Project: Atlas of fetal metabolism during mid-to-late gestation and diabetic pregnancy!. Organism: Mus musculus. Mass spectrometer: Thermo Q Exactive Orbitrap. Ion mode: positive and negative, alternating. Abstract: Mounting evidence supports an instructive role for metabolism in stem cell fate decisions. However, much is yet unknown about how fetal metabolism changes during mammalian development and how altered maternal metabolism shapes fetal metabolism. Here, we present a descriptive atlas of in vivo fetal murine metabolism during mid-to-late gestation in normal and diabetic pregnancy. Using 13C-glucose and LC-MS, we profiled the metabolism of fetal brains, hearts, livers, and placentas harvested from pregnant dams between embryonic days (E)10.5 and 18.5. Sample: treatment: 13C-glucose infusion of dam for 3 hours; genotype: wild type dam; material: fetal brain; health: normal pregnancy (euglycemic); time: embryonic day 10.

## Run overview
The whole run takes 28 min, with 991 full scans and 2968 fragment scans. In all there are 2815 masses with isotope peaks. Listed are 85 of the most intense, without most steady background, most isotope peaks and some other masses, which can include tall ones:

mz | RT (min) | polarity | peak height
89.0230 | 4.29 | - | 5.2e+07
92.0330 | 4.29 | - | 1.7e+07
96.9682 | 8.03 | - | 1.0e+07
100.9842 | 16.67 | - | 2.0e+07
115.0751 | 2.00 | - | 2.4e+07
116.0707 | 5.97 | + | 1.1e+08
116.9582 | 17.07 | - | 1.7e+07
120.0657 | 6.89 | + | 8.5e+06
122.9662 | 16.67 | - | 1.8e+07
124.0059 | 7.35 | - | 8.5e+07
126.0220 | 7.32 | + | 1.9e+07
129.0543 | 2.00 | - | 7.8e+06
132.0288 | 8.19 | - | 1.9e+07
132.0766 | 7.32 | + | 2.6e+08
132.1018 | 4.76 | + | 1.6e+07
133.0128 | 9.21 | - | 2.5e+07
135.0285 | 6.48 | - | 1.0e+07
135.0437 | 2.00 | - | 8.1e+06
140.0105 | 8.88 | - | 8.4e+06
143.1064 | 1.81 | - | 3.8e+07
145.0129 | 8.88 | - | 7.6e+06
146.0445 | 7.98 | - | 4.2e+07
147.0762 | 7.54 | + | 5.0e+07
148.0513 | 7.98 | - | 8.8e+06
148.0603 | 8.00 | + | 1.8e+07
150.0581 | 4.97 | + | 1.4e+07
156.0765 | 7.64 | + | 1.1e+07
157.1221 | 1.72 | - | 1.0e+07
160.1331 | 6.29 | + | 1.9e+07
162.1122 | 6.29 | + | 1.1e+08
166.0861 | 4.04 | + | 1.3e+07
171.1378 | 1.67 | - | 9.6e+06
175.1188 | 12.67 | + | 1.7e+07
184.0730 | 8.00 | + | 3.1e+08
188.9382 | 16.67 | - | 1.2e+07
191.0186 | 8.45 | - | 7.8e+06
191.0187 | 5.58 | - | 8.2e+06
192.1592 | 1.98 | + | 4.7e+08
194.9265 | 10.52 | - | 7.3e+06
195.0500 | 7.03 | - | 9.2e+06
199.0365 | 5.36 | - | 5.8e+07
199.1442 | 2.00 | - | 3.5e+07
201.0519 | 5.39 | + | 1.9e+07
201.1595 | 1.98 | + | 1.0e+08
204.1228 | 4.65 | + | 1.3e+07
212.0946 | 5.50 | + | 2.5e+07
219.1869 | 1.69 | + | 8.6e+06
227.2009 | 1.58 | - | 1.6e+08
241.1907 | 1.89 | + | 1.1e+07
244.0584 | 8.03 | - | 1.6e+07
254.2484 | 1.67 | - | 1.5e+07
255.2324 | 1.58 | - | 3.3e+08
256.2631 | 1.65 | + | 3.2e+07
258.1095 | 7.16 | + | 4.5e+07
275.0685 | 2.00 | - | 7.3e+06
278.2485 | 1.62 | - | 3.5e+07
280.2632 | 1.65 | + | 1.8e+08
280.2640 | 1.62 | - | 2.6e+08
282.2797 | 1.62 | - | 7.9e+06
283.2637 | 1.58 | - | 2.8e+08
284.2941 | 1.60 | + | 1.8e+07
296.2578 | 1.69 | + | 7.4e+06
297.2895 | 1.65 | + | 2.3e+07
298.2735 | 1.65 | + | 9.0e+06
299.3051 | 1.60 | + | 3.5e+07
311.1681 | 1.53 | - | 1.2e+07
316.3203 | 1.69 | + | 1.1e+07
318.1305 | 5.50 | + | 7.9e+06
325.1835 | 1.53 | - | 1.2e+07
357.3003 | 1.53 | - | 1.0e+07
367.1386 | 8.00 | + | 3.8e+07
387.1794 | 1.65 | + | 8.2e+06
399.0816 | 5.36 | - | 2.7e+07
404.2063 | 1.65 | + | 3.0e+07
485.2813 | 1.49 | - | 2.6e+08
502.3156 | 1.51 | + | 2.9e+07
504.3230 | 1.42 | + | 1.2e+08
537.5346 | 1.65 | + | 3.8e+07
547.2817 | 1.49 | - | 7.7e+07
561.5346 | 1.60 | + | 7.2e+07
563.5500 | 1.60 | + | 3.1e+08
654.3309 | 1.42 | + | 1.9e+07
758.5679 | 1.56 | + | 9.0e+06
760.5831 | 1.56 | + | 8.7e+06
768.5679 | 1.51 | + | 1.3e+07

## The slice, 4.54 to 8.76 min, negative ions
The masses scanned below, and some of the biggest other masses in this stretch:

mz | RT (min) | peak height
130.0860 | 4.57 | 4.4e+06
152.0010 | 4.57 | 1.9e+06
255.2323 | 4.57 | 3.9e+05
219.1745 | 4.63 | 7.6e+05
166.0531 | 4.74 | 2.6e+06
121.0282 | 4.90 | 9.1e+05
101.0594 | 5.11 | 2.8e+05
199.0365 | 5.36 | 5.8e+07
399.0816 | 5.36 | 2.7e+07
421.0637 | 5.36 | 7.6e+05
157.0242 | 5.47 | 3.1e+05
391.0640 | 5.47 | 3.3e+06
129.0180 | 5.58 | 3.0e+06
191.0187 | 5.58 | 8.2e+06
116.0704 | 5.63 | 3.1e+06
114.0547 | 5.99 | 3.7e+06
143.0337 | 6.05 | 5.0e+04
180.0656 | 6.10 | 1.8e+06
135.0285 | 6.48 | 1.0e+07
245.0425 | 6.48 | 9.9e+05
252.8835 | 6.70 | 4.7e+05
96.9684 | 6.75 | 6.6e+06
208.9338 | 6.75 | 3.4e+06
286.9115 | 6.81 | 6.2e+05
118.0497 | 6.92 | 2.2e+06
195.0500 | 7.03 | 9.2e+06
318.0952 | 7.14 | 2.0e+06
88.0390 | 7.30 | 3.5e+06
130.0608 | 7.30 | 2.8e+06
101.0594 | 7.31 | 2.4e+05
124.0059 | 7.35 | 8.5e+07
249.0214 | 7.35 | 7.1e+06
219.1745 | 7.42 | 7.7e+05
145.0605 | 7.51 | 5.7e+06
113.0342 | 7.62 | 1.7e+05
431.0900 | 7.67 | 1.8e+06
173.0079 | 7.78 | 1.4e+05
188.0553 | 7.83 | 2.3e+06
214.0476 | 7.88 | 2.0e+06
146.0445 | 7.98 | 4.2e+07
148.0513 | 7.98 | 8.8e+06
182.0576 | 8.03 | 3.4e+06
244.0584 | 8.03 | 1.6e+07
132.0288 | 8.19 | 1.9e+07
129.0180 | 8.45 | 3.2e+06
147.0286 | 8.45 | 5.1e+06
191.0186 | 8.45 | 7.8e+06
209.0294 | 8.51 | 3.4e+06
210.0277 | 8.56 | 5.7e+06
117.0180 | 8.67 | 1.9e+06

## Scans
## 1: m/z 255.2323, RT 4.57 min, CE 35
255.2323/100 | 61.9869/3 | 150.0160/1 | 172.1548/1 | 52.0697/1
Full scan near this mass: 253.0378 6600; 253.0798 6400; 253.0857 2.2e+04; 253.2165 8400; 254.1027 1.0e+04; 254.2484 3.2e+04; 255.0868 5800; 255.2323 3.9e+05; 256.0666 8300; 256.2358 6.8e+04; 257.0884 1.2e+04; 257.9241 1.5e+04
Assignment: Composition C16H31O2-; not identified further.

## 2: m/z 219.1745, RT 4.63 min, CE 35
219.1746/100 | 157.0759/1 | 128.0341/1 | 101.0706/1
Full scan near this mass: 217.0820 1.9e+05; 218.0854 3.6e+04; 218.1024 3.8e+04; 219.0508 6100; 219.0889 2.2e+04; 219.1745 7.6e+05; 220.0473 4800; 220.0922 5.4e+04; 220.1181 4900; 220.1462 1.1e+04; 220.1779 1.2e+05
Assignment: Best ion formula, uncertain: C15H23O-. This scan alone may not settle the call.

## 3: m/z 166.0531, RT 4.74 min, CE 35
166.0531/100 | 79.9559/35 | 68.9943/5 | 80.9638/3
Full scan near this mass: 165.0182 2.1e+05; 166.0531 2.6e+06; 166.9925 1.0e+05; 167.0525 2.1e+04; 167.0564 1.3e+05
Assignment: Reads as inorganic or metal-containing ion. This scan alone may not settle the call. (p = 0.78)

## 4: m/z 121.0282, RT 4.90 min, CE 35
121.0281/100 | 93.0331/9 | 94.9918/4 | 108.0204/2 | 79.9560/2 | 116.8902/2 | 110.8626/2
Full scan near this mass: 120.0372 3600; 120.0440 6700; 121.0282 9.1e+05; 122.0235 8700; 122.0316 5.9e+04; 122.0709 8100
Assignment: Losses from the precursor: CO to 93.0331. Fragments with one fitting formula: 108.0204 C4H2N3O-.

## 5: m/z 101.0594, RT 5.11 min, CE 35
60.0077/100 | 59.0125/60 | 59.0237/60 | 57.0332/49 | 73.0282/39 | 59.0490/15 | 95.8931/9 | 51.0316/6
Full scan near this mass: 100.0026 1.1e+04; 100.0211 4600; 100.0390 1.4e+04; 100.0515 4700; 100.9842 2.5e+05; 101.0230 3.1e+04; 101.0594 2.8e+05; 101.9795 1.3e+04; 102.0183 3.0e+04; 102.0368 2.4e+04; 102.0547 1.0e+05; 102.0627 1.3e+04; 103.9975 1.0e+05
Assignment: Losses from the precursor: C2H4 to 73.0282, C3H6 to 59.0125. The spectrum may be mixed.

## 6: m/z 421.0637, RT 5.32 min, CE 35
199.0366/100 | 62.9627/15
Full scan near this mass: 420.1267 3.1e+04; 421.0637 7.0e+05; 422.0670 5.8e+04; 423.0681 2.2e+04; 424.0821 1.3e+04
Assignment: Candidate ion formulas, none certain: C14H18N2O11P- 0.08.

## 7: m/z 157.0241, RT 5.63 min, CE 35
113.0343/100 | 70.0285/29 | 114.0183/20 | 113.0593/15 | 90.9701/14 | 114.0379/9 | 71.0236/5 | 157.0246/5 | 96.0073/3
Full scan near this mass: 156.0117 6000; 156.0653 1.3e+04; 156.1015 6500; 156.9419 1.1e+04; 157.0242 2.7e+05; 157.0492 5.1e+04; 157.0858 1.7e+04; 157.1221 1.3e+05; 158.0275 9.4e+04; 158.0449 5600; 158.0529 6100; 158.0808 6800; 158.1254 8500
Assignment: Losses from the precursor: HNCO to 114.0183, CO2 to 113.0343.

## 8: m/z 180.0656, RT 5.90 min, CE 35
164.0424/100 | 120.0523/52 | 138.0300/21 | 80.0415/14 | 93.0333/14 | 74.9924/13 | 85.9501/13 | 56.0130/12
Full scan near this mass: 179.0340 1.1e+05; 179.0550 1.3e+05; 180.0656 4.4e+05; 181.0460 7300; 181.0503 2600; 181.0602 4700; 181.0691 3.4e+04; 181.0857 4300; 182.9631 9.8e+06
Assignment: Best ion formula, uncertain: C9H10NO3-. This scan alone may not settle the call. Much of the strong signal is not assigned to this ion.

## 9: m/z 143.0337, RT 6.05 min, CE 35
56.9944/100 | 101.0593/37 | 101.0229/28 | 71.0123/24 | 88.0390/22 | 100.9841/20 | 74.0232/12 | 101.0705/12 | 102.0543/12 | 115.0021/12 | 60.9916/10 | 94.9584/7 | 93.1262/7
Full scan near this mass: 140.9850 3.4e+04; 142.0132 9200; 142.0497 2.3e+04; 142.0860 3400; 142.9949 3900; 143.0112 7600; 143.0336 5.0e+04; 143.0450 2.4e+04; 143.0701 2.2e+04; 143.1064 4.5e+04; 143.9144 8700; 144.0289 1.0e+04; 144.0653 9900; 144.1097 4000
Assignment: No confident match or formula. The spectrum may be mixed.

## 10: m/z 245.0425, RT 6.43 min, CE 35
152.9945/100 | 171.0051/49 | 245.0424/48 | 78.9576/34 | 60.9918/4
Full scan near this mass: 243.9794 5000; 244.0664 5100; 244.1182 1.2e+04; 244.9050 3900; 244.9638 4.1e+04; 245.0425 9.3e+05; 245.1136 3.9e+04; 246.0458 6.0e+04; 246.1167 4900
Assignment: Best ion formula, uncertain: C6H14O8P-. This spectrum alone may not be enough to confirm it.

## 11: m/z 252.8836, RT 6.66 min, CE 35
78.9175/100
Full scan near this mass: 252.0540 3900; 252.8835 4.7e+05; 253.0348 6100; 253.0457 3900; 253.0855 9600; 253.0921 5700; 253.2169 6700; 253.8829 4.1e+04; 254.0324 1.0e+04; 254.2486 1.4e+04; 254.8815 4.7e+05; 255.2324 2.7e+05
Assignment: Reads as inorganic or metal-containing ion. This scan alone may not settle the call. (p = 0.78)

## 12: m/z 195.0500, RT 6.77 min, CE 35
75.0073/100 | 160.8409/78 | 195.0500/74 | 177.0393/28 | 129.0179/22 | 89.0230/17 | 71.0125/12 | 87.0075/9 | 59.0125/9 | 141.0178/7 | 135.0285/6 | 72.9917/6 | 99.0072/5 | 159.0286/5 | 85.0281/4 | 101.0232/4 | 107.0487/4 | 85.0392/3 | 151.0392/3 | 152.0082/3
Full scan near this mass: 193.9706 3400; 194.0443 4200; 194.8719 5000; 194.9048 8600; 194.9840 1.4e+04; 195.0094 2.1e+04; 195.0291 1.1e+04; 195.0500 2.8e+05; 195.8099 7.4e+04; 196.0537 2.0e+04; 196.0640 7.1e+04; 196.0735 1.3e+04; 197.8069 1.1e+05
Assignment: Composition C6H11O7-; not identified further.

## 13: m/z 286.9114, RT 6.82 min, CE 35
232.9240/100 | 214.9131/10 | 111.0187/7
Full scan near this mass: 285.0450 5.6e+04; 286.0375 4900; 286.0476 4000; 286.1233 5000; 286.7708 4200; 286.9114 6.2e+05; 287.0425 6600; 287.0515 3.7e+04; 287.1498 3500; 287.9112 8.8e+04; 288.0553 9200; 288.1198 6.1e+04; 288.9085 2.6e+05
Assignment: Reads as inorganic or metal-containing ion. (p = 0.65)

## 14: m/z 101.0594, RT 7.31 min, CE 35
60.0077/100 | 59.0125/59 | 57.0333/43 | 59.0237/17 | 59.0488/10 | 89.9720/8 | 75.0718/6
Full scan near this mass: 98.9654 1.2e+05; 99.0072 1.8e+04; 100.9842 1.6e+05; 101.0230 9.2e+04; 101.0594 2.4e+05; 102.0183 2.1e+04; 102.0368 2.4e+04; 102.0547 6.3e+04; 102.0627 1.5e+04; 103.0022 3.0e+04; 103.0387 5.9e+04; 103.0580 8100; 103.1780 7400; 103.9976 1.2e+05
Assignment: Losses from the precursor: C3H6 to 59.0125. The spectrum may be mixed.

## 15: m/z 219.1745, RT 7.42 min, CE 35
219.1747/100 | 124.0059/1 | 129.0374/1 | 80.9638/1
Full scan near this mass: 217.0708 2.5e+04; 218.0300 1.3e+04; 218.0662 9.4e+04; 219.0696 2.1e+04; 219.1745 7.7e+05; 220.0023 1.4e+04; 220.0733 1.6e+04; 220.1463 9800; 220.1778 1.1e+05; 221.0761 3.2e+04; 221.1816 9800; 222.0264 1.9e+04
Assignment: Best ion formula, uncertain: C15H23O-.

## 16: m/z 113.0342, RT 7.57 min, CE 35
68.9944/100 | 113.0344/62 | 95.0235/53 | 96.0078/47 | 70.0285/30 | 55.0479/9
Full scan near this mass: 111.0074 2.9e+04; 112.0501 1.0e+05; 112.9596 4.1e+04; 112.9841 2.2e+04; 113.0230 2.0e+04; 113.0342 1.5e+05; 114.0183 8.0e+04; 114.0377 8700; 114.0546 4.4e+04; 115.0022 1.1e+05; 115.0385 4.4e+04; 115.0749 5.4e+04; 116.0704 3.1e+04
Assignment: Losses from the precursor: NH3 to 96.0078, H2O to 95.0235, HNCO to 70.0285.

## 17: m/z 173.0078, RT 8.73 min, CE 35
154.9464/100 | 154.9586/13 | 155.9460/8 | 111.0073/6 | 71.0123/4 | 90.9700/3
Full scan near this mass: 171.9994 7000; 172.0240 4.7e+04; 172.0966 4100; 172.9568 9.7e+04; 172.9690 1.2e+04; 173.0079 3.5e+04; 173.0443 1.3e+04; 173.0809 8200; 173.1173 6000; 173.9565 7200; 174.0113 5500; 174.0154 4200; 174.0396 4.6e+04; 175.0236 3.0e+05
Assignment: Composition C6H5O6-; not identified further. This scan alone may not settle the call. Much of the strong signal is not assigned to this ion. The spectrum may be mixed.

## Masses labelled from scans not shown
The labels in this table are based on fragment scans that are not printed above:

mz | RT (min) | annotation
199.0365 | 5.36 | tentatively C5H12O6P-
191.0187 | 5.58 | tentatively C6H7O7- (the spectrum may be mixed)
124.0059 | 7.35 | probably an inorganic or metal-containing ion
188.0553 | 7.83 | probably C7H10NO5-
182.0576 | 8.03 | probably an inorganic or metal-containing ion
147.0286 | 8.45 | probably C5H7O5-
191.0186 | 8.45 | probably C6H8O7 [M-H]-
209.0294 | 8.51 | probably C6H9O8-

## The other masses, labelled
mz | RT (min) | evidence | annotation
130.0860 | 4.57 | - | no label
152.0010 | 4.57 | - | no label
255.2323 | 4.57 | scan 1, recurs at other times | probably C16H31O2- (perhaps background, or a peak's tail)
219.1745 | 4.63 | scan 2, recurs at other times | tentatively C15H23O- (perhaps background, or a peak's tail)
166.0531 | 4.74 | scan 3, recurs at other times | probably an inorganic or metal-containing ion (perhaps background, or a peak's tail)
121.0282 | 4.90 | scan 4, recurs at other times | no label (perhaps background, or a peak's tail)
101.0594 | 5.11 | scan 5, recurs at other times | no label (perhaps background, or a peak's tail)
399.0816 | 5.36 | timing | probably [2M-H]- of the molecule that gives 199.0365 (tentatively C5H13O6P)
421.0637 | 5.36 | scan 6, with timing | probably [2M+Na-2H]- of the molecule that gives 199.0365 (tentatively C5H13O6P)
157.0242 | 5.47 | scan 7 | no label
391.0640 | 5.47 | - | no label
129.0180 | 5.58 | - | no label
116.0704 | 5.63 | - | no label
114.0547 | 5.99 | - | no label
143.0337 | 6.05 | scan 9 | no label
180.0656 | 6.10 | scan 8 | tentatively C9H10NO3- (the spectrum may be mixed)
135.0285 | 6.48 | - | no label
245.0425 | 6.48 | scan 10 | tentatively C6H14O8P-
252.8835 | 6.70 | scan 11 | probably an inorganic or metal-containing ion
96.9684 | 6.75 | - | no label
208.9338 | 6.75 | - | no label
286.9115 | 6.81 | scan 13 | probably an inorganic or metal-containing ion
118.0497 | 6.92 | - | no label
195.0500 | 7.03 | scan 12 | probably C6H11O7-
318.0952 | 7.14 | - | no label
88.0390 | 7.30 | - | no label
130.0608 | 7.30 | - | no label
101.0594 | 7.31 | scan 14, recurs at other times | no label (perhaps background, or a peak's tail)
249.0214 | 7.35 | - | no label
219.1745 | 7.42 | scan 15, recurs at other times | tentatively C15H23O- (perhaps background, or a peak's tail)
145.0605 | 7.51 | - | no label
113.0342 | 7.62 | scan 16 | no label
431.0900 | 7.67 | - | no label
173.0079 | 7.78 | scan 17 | probably C6H5O6- (the spectrum may be mixed)
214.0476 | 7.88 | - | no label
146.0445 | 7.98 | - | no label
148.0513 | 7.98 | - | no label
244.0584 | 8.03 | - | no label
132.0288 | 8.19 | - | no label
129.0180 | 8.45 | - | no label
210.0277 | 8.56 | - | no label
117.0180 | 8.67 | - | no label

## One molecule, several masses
- At 5.36 min, 3 masses probably come from one molecule, C5H13O6P: 199.0365 [M-H]-, 399.0816 [2M-H]- and 421.0637 [2M+Na-2H]-.